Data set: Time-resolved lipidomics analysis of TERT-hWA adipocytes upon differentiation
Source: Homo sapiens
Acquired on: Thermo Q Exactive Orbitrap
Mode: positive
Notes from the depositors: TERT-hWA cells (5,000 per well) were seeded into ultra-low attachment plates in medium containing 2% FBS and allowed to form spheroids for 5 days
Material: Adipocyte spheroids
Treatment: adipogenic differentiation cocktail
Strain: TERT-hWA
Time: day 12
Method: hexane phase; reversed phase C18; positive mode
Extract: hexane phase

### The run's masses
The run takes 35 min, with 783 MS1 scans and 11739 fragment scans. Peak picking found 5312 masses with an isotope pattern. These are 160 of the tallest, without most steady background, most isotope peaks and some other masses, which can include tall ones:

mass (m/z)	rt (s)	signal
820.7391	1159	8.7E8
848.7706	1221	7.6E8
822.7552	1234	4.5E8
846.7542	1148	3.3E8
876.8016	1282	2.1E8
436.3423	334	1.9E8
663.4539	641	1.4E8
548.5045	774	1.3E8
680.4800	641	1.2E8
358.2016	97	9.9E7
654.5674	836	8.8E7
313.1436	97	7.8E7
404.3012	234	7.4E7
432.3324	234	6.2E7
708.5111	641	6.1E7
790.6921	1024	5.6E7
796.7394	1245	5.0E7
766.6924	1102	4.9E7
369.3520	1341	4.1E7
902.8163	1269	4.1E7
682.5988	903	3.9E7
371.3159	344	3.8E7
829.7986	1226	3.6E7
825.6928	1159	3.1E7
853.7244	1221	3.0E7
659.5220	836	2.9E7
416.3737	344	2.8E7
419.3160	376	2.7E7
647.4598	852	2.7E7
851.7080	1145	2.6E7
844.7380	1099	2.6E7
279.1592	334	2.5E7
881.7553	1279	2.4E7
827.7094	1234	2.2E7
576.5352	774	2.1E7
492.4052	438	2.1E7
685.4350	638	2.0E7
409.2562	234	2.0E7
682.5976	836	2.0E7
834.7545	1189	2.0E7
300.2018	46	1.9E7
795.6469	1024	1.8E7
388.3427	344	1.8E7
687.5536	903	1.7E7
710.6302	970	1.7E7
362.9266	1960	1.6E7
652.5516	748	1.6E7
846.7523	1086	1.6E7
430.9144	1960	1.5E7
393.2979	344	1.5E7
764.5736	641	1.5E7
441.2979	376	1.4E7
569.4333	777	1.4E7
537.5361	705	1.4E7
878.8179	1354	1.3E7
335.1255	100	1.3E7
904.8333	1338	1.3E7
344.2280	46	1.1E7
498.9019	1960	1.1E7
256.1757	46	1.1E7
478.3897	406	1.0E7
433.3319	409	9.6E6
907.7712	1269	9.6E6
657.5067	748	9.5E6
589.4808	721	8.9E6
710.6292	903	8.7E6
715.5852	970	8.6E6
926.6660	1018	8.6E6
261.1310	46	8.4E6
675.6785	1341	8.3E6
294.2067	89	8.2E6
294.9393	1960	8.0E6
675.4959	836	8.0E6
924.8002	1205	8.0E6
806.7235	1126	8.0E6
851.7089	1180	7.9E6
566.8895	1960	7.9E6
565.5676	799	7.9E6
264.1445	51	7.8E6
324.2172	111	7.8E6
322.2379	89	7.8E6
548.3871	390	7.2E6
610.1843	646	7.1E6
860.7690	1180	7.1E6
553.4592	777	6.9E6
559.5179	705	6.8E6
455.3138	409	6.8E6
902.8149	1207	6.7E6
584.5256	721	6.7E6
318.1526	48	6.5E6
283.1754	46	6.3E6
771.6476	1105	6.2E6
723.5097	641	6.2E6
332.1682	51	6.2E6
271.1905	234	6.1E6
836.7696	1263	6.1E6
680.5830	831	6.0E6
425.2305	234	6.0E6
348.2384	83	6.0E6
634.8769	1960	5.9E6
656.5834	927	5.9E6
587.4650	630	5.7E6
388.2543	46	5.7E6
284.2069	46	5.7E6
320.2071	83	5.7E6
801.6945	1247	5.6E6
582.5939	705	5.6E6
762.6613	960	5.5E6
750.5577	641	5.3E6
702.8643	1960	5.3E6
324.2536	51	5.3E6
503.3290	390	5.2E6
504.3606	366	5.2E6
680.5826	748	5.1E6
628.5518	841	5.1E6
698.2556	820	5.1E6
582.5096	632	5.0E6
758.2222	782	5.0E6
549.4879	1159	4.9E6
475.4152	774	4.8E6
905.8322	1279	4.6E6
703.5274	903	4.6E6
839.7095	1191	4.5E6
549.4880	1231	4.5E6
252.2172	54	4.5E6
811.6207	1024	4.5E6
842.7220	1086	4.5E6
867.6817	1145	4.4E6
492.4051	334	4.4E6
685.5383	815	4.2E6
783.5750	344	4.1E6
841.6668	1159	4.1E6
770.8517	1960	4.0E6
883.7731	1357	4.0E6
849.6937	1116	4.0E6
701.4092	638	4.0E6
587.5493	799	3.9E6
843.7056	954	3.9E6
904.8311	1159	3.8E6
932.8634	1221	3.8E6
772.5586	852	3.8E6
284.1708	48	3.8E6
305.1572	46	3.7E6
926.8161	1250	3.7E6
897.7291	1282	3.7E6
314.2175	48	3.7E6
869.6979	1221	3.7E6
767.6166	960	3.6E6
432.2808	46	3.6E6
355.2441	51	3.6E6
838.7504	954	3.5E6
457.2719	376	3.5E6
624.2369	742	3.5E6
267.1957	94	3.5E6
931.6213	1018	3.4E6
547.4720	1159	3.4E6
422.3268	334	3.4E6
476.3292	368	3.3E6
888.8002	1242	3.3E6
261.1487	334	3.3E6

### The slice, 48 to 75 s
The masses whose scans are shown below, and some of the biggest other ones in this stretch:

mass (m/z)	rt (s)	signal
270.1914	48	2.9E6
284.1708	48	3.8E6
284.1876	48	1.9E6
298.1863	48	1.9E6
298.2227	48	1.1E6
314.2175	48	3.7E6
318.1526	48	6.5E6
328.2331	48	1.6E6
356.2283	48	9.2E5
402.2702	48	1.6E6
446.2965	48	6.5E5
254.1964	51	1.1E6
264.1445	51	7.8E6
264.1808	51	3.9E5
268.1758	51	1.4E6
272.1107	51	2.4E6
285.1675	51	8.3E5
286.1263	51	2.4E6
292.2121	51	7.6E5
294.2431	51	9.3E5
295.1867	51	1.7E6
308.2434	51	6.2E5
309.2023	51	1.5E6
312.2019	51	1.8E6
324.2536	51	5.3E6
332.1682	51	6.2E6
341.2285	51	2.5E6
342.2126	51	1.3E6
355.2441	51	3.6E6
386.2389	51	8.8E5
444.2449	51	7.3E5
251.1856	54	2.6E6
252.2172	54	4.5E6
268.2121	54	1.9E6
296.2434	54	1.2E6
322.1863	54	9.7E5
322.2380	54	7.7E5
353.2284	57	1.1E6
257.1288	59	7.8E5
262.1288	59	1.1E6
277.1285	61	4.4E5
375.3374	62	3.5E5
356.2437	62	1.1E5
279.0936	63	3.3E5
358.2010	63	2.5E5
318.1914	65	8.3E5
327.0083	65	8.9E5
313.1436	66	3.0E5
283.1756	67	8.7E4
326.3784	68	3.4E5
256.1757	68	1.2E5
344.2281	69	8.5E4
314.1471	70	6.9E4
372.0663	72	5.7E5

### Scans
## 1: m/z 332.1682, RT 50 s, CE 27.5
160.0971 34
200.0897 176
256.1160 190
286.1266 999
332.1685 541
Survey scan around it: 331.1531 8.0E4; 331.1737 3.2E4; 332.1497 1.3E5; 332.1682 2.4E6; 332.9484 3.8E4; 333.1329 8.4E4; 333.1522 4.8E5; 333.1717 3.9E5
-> Ion formula C13H27NNaO7+; adduct and structure open. Another ion of the same compound would help confirm this.

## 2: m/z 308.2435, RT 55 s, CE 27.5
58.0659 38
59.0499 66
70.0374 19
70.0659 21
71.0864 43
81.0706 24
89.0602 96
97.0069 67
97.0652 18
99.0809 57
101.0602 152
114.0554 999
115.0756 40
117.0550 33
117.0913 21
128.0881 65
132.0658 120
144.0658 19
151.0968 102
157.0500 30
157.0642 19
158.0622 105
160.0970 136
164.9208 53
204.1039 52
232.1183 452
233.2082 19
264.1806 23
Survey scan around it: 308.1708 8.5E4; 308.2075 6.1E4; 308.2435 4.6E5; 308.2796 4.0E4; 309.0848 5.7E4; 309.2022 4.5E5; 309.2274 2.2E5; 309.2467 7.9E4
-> Ion formula C15H34NO5+; adduct and structure open. Another ion of the same compound would help confirm this.

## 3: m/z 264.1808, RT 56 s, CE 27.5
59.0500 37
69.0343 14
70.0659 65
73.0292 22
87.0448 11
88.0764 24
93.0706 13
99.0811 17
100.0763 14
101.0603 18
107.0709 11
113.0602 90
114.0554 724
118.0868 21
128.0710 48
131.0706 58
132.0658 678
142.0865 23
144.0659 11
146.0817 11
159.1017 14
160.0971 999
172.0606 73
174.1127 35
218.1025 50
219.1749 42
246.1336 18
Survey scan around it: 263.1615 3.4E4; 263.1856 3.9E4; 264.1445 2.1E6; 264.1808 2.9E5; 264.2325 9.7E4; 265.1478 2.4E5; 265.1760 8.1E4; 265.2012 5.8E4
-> Ion formula C12H26NO5+; adduct and structure open.

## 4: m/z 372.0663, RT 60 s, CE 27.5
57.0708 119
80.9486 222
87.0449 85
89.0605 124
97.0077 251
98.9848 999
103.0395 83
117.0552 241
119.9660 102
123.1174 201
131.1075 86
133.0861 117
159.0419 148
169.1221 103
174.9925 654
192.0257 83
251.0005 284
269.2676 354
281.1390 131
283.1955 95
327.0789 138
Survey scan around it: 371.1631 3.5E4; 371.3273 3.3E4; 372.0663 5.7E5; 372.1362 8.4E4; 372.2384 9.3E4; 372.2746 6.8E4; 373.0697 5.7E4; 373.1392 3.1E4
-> Low-mass fragments fit 131.1075 C7H15O2+, 123.1174 C9H15+, 117.0552 C5H9O3+, 89.0605 C4H9O2+, 57.0708 C4H9+.

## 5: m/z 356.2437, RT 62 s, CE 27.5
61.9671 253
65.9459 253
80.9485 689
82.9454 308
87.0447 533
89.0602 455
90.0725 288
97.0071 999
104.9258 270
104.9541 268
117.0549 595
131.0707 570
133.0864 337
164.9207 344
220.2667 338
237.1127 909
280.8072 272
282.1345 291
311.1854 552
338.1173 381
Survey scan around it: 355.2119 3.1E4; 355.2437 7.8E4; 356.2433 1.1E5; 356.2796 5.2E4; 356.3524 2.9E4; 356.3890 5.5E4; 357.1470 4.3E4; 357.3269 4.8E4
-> Ion formula probably C19H34NO5+. This scan alone may not settle the call. The spectrum may be mixed.

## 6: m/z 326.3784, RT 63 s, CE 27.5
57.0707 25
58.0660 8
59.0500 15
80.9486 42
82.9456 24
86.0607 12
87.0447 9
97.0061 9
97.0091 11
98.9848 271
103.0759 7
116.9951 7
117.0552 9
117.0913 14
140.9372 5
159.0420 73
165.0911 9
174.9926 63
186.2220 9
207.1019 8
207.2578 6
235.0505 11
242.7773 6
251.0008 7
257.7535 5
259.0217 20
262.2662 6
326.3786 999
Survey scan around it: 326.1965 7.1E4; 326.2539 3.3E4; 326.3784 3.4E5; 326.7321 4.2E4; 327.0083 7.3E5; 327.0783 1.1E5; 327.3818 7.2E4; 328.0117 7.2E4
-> Low-mass fragments fit 117.0913 C6H13O2+, 59.0500 C3H7O+, 57.0707 C4H9+.

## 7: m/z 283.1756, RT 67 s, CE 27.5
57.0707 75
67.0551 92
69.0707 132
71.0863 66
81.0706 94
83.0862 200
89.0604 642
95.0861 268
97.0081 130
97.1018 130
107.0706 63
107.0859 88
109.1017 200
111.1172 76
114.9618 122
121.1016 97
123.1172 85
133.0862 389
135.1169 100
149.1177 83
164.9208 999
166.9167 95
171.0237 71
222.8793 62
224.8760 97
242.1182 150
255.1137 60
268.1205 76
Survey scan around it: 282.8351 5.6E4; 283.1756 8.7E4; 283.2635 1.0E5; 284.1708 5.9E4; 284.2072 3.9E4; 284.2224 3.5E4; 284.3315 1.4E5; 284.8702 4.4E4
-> Ion formula C12H27O7+; adduct and structure open. This scan alone may not settle the call. The spectrum may be mixed.

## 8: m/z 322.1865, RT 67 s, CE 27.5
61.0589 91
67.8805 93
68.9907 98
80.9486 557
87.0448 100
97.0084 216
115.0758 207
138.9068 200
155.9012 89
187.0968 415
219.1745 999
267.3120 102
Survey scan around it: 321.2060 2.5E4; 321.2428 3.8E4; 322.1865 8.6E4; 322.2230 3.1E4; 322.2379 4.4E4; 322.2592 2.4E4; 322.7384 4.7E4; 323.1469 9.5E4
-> Low-mass fragments fit 115.0758 C6H11O2+, 87.0448 C4H7O2+. The spectrum may be mixed.

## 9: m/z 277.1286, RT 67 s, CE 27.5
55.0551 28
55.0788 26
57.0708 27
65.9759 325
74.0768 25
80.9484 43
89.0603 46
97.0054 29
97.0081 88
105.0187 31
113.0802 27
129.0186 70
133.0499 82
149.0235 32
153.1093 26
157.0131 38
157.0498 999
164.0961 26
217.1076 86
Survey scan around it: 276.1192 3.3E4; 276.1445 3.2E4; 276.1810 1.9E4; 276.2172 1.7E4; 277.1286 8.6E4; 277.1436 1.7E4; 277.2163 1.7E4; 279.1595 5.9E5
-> [M+H]+ of C12H20O7, probably Triethyl citrate, CCOC(=O)CC(O)(CC(=O)OCC)C(=O)OCC. Class: Carboxylic acids and derivatives. The spectrum may be mixed.
Chance of each structure for C12H20O7 [M+H]+: Triethyl citrate, CCOC(=O)CC(O)(CC(=O)OCC)C(=O)OCC: 0.89 | not listed: 0.11

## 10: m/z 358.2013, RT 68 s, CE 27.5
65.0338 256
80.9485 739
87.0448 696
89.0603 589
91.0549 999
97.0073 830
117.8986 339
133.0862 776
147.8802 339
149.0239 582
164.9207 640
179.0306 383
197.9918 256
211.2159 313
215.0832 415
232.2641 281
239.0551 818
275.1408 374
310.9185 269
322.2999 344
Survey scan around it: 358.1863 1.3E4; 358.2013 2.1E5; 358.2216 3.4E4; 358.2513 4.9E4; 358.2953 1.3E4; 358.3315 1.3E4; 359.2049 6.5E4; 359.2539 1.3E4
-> Ion formula probably C21H28NO4+. Some main peaks are unassigned, so the spectrum may be mixed.

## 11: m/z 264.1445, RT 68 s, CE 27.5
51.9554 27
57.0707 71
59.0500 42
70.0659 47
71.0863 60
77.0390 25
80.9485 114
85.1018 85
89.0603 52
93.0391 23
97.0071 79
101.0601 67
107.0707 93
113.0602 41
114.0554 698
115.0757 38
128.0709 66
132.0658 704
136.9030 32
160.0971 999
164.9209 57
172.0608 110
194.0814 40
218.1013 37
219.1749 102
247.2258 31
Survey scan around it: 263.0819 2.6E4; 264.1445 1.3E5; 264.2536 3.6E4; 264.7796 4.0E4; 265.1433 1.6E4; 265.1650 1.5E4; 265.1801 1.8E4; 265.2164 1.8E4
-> Ion formula probably C11H22NO6+.

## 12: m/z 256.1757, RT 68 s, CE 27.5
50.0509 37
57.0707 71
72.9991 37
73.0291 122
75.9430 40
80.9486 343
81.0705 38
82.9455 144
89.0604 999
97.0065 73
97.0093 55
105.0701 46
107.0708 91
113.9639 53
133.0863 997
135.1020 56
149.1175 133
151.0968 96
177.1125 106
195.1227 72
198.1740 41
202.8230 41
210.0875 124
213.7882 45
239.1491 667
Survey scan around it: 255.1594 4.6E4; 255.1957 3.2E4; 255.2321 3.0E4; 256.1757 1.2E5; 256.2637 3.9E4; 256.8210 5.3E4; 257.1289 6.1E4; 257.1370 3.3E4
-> Losses from the precursor: NH3 to 239.1491. [M+NH4]+ of C10H22O6, probably pentaethylene glycol, OCCOCCOCCOCCOCCO. Class: Organooxygen compounds. The spectrum may be mixed.
Chance of each structure for C10H22O6 [M+NH4]+: pentaethylene glycol, OCCOCCOCCOCCOCCO: 0.87 | not listed: 0.13

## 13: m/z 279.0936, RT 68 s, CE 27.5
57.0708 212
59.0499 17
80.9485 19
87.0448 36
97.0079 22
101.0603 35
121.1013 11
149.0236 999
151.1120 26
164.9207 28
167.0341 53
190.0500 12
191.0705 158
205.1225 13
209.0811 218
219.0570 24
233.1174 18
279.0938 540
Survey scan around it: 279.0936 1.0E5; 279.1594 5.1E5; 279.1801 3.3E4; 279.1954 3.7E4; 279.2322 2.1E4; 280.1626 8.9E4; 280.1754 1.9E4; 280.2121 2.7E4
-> Ion formula probably C18H16OP+. This scan alone may not settle the call. Some main peaks are unassigned, so the spectrum may be mixed. The spectrum may be mixed.

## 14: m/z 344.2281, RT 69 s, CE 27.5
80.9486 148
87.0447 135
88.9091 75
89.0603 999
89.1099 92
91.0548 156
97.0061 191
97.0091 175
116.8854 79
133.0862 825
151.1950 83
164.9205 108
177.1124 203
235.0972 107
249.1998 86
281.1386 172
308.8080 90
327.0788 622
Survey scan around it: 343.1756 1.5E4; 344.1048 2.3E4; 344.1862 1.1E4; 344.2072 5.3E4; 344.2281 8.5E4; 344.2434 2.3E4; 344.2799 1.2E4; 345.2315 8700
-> Tentatively heptaethylene glycol, OCCOCCOCCOCCOCCOCCOCCO (C14H30O8, [M+NH4]+). Class: Organooxygen compounds. The spectrum may be mixed.
Chance of each structure for C14H30O8 [M+NH4]+: heptaethylene glycol, OCCOCCOCCOCCOCCOCCOCCO: 0.67 | not listed: 0.33

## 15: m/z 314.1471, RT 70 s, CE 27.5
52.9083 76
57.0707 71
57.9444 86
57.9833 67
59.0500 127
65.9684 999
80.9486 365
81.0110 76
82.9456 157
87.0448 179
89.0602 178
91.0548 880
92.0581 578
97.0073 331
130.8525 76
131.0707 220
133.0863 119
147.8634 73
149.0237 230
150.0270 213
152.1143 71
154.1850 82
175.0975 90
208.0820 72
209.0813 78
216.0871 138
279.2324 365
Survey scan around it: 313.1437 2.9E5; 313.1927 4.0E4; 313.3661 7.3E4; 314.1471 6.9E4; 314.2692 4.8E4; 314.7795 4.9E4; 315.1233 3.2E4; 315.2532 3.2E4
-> Ion formula C19H21O4+; adduct and structure open. The selected precursor is its M+1 isotope peak. The spectrum may be mixed.

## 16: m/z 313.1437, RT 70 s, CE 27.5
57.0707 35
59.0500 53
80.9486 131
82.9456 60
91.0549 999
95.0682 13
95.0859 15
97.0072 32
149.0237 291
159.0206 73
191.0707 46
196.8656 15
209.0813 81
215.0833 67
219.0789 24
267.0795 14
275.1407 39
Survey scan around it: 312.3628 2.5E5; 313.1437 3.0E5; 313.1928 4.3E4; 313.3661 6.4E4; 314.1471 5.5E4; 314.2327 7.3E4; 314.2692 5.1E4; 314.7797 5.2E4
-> [M+H]+ of C19H20O4; probably Benzyl butyl phthalate, CCCCOC(=O)c1ccccc1C(=O)OCc1ccccc1 or a near isomer.

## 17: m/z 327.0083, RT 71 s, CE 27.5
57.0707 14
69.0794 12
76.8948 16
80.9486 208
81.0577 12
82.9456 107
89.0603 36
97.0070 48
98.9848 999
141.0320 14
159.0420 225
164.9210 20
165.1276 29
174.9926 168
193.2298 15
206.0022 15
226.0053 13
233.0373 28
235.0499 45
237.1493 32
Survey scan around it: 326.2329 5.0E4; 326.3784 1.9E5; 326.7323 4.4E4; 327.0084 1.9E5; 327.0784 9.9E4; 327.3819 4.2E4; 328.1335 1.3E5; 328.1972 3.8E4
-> Ion formula probably C9H19Cl3O4P+. The spectrum may be mixed.

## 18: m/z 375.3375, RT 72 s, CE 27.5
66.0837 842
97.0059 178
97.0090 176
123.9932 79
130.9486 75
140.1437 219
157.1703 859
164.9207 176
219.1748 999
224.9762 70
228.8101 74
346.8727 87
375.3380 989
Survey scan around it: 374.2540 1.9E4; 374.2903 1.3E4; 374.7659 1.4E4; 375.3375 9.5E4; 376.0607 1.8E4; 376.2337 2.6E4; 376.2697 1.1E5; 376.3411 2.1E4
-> Low-mass fragments fit 157.1703 C9H21N2+, 140.1437 C9H18N+.

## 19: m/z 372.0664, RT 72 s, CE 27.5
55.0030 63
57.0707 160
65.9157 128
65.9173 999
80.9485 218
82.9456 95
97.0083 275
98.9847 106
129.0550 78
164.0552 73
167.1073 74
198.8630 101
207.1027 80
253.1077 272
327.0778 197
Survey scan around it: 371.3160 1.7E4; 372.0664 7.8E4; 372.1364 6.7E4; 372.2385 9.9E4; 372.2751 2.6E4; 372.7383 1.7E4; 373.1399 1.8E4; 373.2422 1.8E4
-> Low-mass fragments fit 129.0550 C6H9O3+, 57.0707 C4H9+. The spectrum may be mixed.

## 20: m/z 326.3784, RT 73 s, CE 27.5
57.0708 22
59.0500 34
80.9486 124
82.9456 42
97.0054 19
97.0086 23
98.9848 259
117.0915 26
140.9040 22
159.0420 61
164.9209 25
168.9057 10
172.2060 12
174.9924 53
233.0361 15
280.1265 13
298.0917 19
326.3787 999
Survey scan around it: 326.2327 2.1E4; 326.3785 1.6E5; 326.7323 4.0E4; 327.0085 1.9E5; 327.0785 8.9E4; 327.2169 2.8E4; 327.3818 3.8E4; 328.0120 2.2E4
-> Low-mass fragments fit 117.0915 C6H13O2+, 59.0500 C3H7O+, 57.0708 C4H9+. The spectrum may be mixed.

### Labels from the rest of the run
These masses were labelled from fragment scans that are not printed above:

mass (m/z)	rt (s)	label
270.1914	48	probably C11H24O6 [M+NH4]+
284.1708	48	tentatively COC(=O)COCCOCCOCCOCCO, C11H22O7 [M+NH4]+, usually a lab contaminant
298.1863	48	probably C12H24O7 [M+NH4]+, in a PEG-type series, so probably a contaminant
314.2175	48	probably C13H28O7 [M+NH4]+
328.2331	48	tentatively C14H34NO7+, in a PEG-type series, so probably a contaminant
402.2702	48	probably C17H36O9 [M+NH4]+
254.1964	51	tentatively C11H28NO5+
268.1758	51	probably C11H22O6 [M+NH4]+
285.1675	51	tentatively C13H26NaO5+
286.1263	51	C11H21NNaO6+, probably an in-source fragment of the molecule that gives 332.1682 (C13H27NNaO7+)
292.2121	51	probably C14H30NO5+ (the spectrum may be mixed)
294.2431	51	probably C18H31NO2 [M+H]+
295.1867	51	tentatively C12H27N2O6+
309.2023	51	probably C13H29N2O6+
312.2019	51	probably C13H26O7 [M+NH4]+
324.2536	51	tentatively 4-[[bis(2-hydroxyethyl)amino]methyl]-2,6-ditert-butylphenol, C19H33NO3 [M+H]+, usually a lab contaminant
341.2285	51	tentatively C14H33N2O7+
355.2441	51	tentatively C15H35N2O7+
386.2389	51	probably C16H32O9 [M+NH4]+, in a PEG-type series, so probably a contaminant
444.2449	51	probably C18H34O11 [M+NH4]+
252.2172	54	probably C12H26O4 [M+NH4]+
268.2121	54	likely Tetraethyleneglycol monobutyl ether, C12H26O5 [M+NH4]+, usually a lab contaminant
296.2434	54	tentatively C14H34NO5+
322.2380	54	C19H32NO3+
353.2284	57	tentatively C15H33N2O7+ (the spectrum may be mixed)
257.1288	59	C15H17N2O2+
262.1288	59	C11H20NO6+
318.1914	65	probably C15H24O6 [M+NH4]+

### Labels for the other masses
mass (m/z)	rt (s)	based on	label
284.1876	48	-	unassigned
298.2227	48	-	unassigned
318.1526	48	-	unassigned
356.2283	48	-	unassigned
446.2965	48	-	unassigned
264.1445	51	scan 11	tentatively C11H22NO6+
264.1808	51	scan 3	C12H26NO5+
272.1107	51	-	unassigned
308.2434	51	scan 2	probably C15H34NO5+
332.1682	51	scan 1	probably C13H27NNaO7+
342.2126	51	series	probably a PEG-type polymer or detergent, one of a series 44.026 Da apart in neutral mass
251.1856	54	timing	probably [M+H]+ of the molecule that gives 268.2121 (likely Tetraethyleneglycol monobutyl ether), usually a lab contaminant
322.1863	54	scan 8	unassigned
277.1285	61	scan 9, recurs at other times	likely Triethyl citrate, C12H20O7 [M+H]+ (the spectrum may be mixed), usually a lab contaminant (perhaps background, or a peak's tail)
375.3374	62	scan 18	unassigned
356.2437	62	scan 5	tentatively C19H34NO5+ (the spectrum may be mixed)
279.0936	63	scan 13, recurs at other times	tentatively C18H16OP+ (the spectrum may be mixed) (perhaps background, or a peak's tail)
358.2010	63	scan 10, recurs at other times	tentatively C21H28NO4+ (the spectrum may be mixed) (perhaps background, or a peak's tail)
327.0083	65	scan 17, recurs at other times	tentatively C9H19Cl3O4P+ (the spectrum may be mixed) (perhaps background, or a peak's tail)
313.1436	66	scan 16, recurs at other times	likely Benzyl butyl phthalate or an isomer, C19H20O4 [M+H]+, usually a lab contaminant (perhaps background, or a peak's tail)
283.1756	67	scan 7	probably C12H27O7+ (the spectrum may be mixed)
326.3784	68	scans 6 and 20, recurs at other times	unassigned (perhaps background, or a peak's tail)
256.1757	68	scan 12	likely pentaethylene glycol, C10H22O6 [M+NH4]+ (the spectrum may be mixed), usually a lab contaminant
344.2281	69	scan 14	tentatively heptaethylene glycol, C14H30O8 [M+NH4]+ (the spectrum may be mixed), usually a lab contaminant
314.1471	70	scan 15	perhaps an isotope peak of C19H21O4+
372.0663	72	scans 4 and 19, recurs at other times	unassigned (perhaps background, or a peak's tail)

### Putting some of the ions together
- At 54 s, 2 masses probably come from one molecule, likely Tetraethyleneglycol monobutyl ether (C12H26O5), usually a lab contaminant: 268.2121 [M+NH4]+ and 251.1856 [M+H]+.